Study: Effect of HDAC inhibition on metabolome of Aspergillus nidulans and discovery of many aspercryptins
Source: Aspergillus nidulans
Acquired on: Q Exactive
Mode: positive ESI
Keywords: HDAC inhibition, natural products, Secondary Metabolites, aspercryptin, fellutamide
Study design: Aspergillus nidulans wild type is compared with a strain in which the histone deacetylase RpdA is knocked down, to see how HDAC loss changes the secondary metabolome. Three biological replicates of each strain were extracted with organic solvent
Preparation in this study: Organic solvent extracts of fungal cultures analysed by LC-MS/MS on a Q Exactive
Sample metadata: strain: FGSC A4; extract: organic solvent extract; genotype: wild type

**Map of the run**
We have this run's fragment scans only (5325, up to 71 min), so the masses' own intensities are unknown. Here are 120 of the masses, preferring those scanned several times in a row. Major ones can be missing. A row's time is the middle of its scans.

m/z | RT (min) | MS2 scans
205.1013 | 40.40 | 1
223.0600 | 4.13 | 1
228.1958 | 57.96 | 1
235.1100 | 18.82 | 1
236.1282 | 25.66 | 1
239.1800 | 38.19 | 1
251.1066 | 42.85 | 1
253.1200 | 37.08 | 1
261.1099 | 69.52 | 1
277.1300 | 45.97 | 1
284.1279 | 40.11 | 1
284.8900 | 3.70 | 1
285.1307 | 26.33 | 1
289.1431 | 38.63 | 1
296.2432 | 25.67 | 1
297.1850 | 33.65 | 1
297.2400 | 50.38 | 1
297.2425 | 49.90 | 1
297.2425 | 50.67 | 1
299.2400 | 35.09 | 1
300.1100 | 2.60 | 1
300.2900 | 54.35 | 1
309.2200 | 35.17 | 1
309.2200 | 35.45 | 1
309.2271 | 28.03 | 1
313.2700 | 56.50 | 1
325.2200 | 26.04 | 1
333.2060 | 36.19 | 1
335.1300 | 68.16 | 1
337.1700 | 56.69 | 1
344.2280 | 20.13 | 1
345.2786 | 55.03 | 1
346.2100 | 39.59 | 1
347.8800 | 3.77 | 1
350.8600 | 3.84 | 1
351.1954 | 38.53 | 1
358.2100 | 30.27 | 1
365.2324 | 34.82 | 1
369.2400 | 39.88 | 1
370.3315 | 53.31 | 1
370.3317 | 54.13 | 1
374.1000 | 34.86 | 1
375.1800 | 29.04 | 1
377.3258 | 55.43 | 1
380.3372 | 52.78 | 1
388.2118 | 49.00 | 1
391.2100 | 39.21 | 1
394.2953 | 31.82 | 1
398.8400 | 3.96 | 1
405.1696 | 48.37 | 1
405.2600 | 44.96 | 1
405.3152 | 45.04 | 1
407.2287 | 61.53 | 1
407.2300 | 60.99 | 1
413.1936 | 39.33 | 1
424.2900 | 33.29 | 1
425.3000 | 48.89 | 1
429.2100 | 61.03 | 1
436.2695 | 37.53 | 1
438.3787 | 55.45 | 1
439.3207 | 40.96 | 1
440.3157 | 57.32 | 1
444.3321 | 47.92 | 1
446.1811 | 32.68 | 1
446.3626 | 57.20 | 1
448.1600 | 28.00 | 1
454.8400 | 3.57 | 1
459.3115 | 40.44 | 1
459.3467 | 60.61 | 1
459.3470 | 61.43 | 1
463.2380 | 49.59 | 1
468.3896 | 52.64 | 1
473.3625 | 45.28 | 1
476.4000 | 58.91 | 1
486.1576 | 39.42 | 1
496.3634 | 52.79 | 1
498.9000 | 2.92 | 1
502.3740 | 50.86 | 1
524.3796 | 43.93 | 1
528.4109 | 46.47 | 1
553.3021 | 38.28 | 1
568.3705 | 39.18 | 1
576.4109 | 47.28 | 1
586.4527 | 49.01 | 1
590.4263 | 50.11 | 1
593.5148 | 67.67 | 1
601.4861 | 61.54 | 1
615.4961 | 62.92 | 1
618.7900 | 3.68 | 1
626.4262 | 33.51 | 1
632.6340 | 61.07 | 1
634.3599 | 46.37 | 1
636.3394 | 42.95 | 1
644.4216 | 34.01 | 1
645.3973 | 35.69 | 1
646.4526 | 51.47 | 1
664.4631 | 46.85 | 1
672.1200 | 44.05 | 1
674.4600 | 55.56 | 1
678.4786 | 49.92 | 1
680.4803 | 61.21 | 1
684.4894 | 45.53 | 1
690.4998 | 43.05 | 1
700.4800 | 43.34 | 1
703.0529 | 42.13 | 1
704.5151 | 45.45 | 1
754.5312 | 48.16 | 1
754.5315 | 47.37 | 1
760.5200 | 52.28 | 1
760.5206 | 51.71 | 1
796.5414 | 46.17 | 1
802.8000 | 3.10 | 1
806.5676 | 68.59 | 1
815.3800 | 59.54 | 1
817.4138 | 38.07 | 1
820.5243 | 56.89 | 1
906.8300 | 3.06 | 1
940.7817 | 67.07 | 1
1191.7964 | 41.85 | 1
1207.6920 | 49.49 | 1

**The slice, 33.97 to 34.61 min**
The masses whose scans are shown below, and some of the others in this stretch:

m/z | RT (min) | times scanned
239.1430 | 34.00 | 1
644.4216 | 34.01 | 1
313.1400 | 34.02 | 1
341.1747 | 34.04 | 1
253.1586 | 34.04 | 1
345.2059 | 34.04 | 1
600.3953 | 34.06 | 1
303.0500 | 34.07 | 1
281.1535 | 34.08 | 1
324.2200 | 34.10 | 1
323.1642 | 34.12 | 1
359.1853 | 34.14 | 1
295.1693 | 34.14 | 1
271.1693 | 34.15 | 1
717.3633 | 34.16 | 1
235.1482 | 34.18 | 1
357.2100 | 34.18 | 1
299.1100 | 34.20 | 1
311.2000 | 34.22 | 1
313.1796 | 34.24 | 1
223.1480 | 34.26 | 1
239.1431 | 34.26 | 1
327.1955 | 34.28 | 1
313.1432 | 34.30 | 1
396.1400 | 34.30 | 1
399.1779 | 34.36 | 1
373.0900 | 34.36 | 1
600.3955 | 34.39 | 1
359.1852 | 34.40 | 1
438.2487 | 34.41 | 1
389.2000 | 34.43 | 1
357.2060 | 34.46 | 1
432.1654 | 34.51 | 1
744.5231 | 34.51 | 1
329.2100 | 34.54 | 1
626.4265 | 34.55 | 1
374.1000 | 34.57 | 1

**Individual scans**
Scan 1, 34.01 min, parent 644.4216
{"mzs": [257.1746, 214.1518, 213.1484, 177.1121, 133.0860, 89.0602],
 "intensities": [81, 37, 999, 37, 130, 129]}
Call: Likely formula C30H58O13 ([M+NH4]+, ion C30H62NO13+). Estimated probability 0.96.
Assigned peaks:
  257.1746: C14H25O4+
  213.1484: C12H21O3+
  133.0860: C6H13O3+
  89.0602: C4H9O2+

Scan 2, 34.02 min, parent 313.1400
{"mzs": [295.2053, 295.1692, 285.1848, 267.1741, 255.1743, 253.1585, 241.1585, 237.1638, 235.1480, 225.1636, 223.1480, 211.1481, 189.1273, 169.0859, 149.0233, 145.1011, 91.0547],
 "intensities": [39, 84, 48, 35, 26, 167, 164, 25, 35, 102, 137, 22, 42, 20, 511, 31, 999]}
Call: Fragments with one fitting formula: 91.0547 C7H7+. Formula candidates: C14H21N2O6+, score 0.12.

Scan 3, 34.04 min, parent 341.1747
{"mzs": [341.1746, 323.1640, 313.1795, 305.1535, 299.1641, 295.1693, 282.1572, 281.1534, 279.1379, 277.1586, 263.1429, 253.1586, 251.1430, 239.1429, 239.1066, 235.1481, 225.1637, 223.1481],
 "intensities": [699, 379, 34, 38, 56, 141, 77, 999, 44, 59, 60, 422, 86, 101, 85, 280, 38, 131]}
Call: Composition C21H25O4+; not identified further. Estimated probability 1.00.
Assigned peaks:
  341.1746: C21H25O4+ precursor
  323.1640: C21H23O3+
  299.1641: C19H23O3+
  295.1693: C20H23O2+
  281.1534: C19H21O2+
  279.1379: C19H19O2+
  277.1586: C20H21O+
  263.1429: C19H19O+
  253.1586: C18H21O+
  251.1430: C18H19O+
  239.1429: C17H19O+
  239.1066: C16H15O2+
  235.1481: C18H19+
  223.1481: C17H19+

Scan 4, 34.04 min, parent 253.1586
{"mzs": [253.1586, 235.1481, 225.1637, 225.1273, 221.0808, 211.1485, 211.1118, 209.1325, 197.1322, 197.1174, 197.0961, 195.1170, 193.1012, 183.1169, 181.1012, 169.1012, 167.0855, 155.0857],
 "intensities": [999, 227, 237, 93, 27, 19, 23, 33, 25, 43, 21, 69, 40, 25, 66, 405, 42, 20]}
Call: Composition C18H21O+; not identified further. Estimated probability 1.00.
Assigned peaks:
  253.1586: C18H21O+ precursor
  235.1481: C18H19+
  225.1637: C17H21+
  225.1273: C16H17O+
  211.1485: C16H19+
  211.1118: C15H15O+
  209.1325: C16H17+
  197.1322: C15H17+
  197.0961: C14H13O+
  195.1170: C15H15+
  193.1012: C15H13+
  183.1169: C14H15+
  181.1012: C14H13+
  169.1012: C13H13+
  167.0855: C13H11+
  155.0857: C12H11+

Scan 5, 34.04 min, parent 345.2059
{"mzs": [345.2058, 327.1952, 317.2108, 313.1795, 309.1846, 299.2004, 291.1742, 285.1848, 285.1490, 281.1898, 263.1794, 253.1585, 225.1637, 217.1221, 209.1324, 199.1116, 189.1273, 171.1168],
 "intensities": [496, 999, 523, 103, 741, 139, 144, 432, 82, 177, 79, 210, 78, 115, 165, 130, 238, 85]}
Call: Likely formula C21H28O4 ([M+H]+, ion C21H29O4+). Estimated probability 0.74.
Assigned peaks:
  345.2058: C21H29O4+ precursor
  327.1952: C21H27O3+
  317.2108: C20H29O3+
  313.1795: C20H25O3+
  309.1846: C21H25O2+
  299.2004: C20H27O2+
  291.1742: C21H23O+
  285.1848: C19H25O2+
  285.1490: C18H21O3+
  281.1898: C20H25O+
  263.1794: C20H23+
  253.1585: C18H21O+
  225.1637: C17H21+
  217.1221: C14H17O2+
  209.1324: C16H17+
  199.1116: C14H15O+
  189.1273: C13H17O+
  171.1168: C13H15+

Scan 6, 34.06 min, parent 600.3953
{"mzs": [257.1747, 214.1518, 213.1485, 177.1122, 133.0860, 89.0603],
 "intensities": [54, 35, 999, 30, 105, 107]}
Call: Likely formula C28H54O12 ([M+NH4]+, ion C28H58NO12+). Estimated probability 0.99.
Assigned peaks:
  257.1747: C14H25O4+
  213.1485: C12H21O3+
  133.0860: C6H13O3+
  89.0603: C4H9O2+

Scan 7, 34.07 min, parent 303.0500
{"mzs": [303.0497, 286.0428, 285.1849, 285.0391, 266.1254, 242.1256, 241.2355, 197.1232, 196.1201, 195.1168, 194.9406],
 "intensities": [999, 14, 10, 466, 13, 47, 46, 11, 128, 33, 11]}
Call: Ion formula probably C15H11O7+. Estimated probability 0.86.
Assigned peaks:
  303.0497: C15H11O7+ precursor
  285.0391: C15H9O6+

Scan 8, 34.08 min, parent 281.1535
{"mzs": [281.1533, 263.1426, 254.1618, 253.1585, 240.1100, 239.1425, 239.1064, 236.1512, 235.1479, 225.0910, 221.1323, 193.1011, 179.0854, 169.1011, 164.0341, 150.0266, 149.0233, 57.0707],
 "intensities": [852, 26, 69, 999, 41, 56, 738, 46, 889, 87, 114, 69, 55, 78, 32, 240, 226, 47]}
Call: Composition C19H21O2+; not identified further. Estimated probability 1.00.
Assigned peaks:
  281.1533: C19H21O2+ precursor
  253.1585: C18H21O+
  239.1064: C16H15O2+
  235.1479: C18H19+
  225.0910: C15H13O2+
  221.1323: C17H17+
  193.1011: C15H13+
  179.0854: C14H11+
  169.1011: C13H13+
  57.0707: C4H9+

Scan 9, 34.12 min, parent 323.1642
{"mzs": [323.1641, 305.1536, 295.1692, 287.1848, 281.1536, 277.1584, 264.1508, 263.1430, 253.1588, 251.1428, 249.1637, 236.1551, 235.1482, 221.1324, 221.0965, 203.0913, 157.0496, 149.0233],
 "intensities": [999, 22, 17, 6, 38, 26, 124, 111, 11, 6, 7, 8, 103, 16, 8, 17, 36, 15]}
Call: Composition C21H23O3+; not identified further. Estimated probability 0.96.
Assigned peaks:
  323.1641: C21H23O3+ precursor
  305.1536: C21H21O2+
  295.1692: C20H23O2+
  281.1536: C19H21O2+
  277.1584: C20H21O+
  264.1508: C19H20O+•
  263.1430: C19H19O+
  253.1588: C18H21O+
  251.1428: C18H19O+
  249.1637: C19H21+
  235.1482: C18H19+
  221.1324: C17H17+
  221.0965: C16H13O+
  149.0233: C8H5O3+

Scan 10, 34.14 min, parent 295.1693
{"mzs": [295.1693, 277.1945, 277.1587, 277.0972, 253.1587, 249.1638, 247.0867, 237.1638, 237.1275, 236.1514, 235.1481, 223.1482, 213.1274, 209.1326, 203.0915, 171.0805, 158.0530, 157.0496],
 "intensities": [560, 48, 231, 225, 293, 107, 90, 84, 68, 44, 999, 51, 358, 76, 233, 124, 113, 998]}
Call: Composition C20H23O2+; not identified further. Estimated probability 0.96.
Assigned peaks:
  295.1693: C20H23O2+ precursor
  277.1587: C20H21O+
  253.1587: C18H21O+
  249.1638: C19H21+
  237.1638: C18H21+
  237.1275: C17H17O+
  235.1481: C18H19+
  223.1482: C17H19+
  213.1274: C15H17O+
  209.1326: C16H17+
  171.0805: C12H11O+

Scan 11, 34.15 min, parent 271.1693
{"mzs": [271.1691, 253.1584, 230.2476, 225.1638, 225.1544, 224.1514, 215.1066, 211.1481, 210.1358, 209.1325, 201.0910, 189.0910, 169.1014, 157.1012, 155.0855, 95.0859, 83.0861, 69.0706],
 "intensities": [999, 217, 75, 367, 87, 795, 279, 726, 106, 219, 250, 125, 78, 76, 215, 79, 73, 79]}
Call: Likely formula C18H22O2 ([M+H]+, ion C18H23O2+). Estimated probability 0.82.
Assigned peaks:
  271.1691: C18H23O2+ precursor
  225.1638: C17H21+
  215.1066: C14H15O2+
  211.1481: C16H19+
  209.1325: C16H17+
  201.0910: C13H13O2+
  189.0910: C12H13O2+
  169.1014: C13H13+
  157.1012: C12H13+
  155.0855: C12H11+
  95.0859: C7H11+
  83.0861: C6H11+
  69.0706: C5H9+

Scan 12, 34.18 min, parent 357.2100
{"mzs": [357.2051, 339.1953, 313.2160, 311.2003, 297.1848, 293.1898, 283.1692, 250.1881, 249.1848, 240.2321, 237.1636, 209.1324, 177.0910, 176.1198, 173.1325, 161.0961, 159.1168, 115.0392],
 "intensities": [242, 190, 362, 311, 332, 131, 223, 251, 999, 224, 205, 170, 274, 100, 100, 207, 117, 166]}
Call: Fragments with one fitting formula: 173.1325 C13H17+, 159.1168 C12H15+, 115.0392 C5H7O3+.

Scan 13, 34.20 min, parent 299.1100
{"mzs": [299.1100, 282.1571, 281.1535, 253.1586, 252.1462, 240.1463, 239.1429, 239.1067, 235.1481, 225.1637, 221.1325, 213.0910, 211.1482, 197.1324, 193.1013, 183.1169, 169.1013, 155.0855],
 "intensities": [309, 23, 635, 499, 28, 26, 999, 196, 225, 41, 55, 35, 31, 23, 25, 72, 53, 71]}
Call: Reads as calcium adduct ion (CaC12H23N2O2S+). Estimated probability 0.51.

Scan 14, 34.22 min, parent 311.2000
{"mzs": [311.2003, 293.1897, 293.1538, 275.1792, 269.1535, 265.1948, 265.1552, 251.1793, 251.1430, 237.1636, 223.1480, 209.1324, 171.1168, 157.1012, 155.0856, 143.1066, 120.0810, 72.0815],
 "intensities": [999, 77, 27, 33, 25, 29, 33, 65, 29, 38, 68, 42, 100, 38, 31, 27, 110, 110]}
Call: Precursor loses H2O to 293.1897, 2 H2O to 275.1792, CH2O2 to 265.1948, C2H4O2 to 251.1793. Fragments with one fitting formula: 171.1168 C13H15+, 157.1012 C12H13+, 155.0856 C12H11+, 120.0810 C8H10N+, 72.0815 C4H10N+.

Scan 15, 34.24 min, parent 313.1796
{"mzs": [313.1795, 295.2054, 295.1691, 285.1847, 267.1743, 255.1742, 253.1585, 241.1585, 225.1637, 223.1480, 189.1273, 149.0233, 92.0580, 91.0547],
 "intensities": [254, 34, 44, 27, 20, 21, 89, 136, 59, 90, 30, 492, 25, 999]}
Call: Composition C20H25O3+; not identified further. Estimated probability 1.00.
Assigned peaks:
  313.1795: C20H25O3+ precursor
  295.1691: C20H23O2+
  253.1585: C18H21O+
  241.1585: C17H21O+
  225.1637: C17H21+
  223.1480: C17H19+
  149.0233: C8H5O3+
  91.0547: C7H7+

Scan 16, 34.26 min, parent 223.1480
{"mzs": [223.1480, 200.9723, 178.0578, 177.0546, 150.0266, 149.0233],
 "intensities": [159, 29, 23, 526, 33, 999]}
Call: Composition C17H19+; not identified further. Possibly formed in the source. Some main peaks are unassigned, so the spectrum may be mixed.

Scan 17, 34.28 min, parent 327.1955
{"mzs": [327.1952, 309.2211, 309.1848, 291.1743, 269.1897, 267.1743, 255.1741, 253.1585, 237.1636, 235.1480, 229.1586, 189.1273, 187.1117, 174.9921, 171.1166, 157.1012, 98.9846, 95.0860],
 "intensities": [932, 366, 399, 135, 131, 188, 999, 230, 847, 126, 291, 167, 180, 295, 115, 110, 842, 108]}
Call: Composition C21H27O3+; not identified further. Estimated probability 1.00.
Assigned peaks:
  327.1952: C21H27O3+ precursor
  309.1848: C21H25O2+
  291.1743: C21H23O+
  267.1743: C19H23O+
  255.1741: C18H23O+
  253.1585: C18H21O+
  237.1636: C18H21+
  235.1480: C18H19+
  229.1586: C16H21O+
  189.1273: C13H17O+
  187.1117: C13H15O+
  171.1166: C13H15+
  157.1012: C12H13+
  95.0860: C7H11+

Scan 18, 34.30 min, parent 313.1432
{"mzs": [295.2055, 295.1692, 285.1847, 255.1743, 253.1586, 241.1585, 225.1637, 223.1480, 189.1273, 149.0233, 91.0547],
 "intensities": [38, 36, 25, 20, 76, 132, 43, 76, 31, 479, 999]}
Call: Composition C19H21O4+; not identified further. Estimated probability 1.00. Class: Benzene and substituted derivatives.
Assigned peaks:
  241.1585: C17H21O+
  225.1637: C17H21+
  223.1480: C17H19+
  149.0233: C8H5O3+
  91.0547: C7H7+

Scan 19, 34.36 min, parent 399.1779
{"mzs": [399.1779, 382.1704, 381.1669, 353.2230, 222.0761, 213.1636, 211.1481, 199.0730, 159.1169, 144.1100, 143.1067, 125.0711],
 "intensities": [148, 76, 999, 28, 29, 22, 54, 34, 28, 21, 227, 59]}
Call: Composition C21H28NaO6+; not identified further. Another ion of the same compound would help confirm this. Estimated probability 0.93.
Assigned peaks:
  399.1779: C21H28NaO6+ precursor
  381.1669: C21H26NaO5+
  211.1481: C16H19+
  143.1067: C8H15O2+

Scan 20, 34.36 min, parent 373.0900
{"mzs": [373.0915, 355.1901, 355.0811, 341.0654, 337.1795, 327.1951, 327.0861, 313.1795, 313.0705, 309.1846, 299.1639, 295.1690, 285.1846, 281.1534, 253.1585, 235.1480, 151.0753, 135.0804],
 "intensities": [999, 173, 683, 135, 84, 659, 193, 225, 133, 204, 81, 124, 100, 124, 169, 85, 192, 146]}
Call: Precursor loses H2O to 355.0811, CH4O to 341.0654, CH2O2 to 327.0861, C2H4O2 to 313.0705. Fragments with one fitting formula: 135.0804 C9H11O+.

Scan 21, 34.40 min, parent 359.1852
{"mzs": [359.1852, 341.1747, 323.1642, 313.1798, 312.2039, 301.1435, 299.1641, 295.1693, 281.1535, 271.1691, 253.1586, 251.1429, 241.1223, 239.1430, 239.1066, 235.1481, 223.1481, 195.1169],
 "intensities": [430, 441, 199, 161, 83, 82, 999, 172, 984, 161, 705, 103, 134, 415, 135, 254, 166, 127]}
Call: Composition C21H27O5+; not identified further. Estimated probability 1.00.
Assigned peaks:
  359.1852: C21H27O5+ precursor
  341.1747: C21H25O4+
  323.1642: C21H23O3+
  313.1798: C20H25O3+
  301.1435: C18H21O4+
  299.1641: C19H23O3+
  295.1693: C20H23O2+
  281.1535: C19H21O2+
  271.1691: C18H23O2+
  253.1586: C18H21O+
  251.1429: C18H19O+
  241.1223: C16H17O2+
  239.1430: C17H19O+
  239.1066: C16H15O2+
  235.1481: C18H19+
  223.1481: C17H19+
  195.1169: C15H15+

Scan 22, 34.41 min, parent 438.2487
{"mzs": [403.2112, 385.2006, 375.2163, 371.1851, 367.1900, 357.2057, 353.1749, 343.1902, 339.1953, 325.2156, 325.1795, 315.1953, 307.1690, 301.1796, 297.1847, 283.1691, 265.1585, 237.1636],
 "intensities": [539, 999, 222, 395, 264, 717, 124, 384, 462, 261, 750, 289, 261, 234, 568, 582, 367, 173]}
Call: Likely formula C23H32O7 ([M+NH4]+, ion C23H36NO7+). Estimated probability 0.99.
Assigned peaks:
  403.2112: C23H31O6+
  385.2006: C23H29O5+
  375.2163: C22H31O5+
  371.1851: C22H27O5+
  367.1900: C23H27O4+
  357.2057: C22H29O4+
  353.1749: C22H25O4+
  343.1902: C21H27O4+
  339.1953: C22H27O3+
  325.1795: C21H25O3+
  315.1953: C20H27O3+
  307.1690: C21H23O2+
  301.1796: C19H25O3+
  297.1847: C20H25O2+
  237.1636: C18H21+

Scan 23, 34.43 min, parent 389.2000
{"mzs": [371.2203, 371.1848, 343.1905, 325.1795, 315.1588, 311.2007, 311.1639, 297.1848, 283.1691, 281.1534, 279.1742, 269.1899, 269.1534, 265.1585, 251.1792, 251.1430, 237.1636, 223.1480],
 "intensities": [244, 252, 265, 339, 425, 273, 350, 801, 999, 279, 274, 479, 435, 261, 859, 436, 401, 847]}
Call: Formula candidates: C20H29N4O2S+, score 0.09.

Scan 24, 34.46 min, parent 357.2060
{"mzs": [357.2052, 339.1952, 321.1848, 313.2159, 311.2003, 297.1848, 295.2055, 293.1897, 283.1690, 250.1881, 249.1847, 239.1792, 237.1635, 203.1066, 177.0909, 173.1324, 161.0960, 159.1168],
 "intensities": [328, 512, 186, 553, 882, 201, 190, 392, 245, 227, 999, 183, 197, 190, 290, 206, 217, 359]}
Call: Composition C22H29O4+; not identified further. Estimated probability 0.99.
Assigned peaks:
  357.2052: C22H29O4+ precursor
  339.1952: C22H27O3+
  321.1848: C22H25O2+
  311.2003: C21H27O2+
  297.1848: C20H25O2+
  295.2055: C21H27O+
  293.1897: C21H25O+
  283.1690: C19H23O2+
  249.1847: C16H25O2+
  239.1792: C18H23+
  237.1635: C18H21+
  203.1066: C13H15O2+
  177.0909: C11H13O2+
  173.1324: C13H17+
  161.0960: C11H13O+
  159.1168: C12H15+

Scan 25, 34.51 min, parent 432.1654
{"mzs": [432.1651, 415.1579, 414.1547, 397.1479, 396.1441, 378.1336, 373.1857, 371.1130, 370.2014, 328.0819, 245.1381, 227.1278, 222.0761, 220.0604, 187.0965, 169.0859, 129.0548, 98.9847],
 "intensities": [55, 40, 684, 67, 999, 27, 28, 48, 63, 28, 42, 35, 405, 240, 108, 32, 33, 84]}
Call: Likely formula C22H25NO8 ([M+H]+, ion C22H26NO8+). Estimated probability 0.85.
Assigned peaks:
  432.1651: C22H26NO8+ precursor
  414.1547: C22H24NO7+
  396.1441: C22H22NO6+
  371.1130: C20H19O7+
  245.1381: C12H21O5+
  222.0761: C11H12NO4+
  220.0604: C11H10NO4+
  187.0965: C9H15O4+

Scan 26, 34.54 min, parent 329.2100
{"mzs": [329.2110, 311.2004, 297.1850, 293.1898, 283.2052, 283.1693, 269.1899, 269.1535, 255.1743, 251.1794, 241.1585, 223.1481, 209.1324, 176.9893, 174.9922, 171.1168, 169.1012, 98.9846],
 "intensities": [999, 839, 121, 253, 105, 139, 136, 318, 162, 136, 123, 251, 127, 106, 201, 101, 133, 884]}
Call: Composition C21H29O3+; not identified further. Estimated probability 1.00.
Assigned peaks:
  329.2110: C21H29O3+ precursor
  311.2004: C21H27O2+
  297.1850: C20H25O2+
  293.1898: C21H25O+
  283.1693: C19H23O2+
  269.1899: C19H25O+
  269.1535: C18H21O2+
  255.1743: C18H23O+
  251.1794: C19H23+
  241.1585: C17H21O+
  223.1481: C17H19+
  209.1324: C16H17+
  171.1168: C13H15+
  169.1012: C13H13+

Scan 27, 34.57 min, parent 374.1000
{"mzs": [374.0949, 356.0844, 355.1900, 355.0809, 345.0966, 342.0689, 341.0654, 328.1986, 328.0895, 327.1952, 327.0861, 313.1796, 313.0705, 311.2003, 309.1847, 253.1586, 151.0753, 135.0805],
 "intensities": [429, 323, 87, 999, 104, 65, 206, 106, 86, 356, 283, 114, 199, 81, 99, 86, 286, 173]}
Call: Fragments with one fitting formula: 135.0805 C9H11O+.

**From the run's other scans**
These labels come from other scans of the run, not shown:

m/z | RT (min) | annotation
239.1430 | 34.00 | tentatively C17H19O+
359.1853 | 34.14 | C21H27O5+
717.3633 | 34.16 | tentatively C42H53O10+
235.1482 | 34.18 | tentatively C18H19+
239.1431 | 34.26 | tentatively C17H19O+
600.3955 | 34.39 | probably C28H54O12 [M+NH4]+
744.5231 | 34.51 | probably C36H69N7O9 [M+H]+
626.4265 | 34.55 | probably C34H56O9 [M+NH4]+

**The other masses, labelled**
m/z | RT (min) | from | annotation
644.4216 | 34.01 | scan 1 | probably C30H58O13 [M+NH4]+
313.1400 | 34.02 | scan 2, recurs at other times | no label (perhaps background, or a peak's tail)
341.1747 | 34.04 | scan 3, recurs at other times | C21H25O4+ (perhaps background, or a peak's tail)
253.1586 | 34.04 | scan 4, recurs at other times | C18H21O+ (perhaps background, or a peak's tail)
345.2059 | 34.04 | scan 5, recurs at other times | probably C21H28O4 [M+H]+ (perhaps background, or a peak's tail)
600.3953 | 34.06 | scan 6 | probably C28H54O12 [M+NH4]+
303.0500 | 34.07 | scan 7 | tentatively C15H11O7+
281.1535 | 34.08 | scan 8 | C19H21O2+
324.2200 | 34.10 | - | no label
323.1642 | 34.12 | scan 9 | C21H23O3+
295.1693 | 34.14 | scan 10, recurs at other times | C20H23O2+ (perhaps background, or a peak's tail)
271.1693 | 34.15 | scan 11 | probably C18H22O2 [M+H]+
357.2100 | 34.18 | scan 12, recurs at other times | no label (perhaps background, or a peak's tail)
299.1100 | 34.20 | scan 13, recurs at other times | probably a calcium adduct ion (perhaps background, or a peak's tail)
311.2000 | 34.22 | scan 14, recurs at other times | no label (perhaps background, or a peak's tail)
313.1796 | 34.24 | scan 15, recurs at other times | C20H25O3+ (perhaps background, or a peak's tail)
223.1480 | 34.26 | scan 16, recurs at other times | probably C17H19+ (the spectrum may be mixed) (perhaps background, or a peak's tail)
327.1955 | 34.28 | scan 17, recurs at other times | C21H27O3+ (perhaps background, or a peak's tail)
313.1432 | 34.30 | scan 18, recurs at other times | C19H21O4+ (perhaps background, or a peak's tail)
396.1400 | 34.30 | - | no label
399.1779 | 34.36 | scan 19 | probably C21H28NaO6+
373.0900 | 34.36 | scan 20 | no label
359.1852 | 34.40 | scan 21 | C21H27O5+
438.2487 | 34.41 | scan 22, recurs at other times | probably C23H32O7 [M+NH4]+ (perhaps background, or a peak's tail)
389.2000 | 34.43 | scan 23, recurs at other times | no label (perhaps background, or a peak's tail)
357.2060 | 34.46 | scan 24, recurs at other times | C22H29O4+ (perhaps background, or a peak's tail)
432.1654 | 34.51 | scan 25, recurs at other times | probably C22H25NO8 [M+H]+ (perhaps background, or a peak's tail)
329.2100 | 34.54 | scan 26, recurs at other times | C21H29O3+ (perhaps background, or a peak's tail)
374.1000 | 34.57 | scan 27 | no label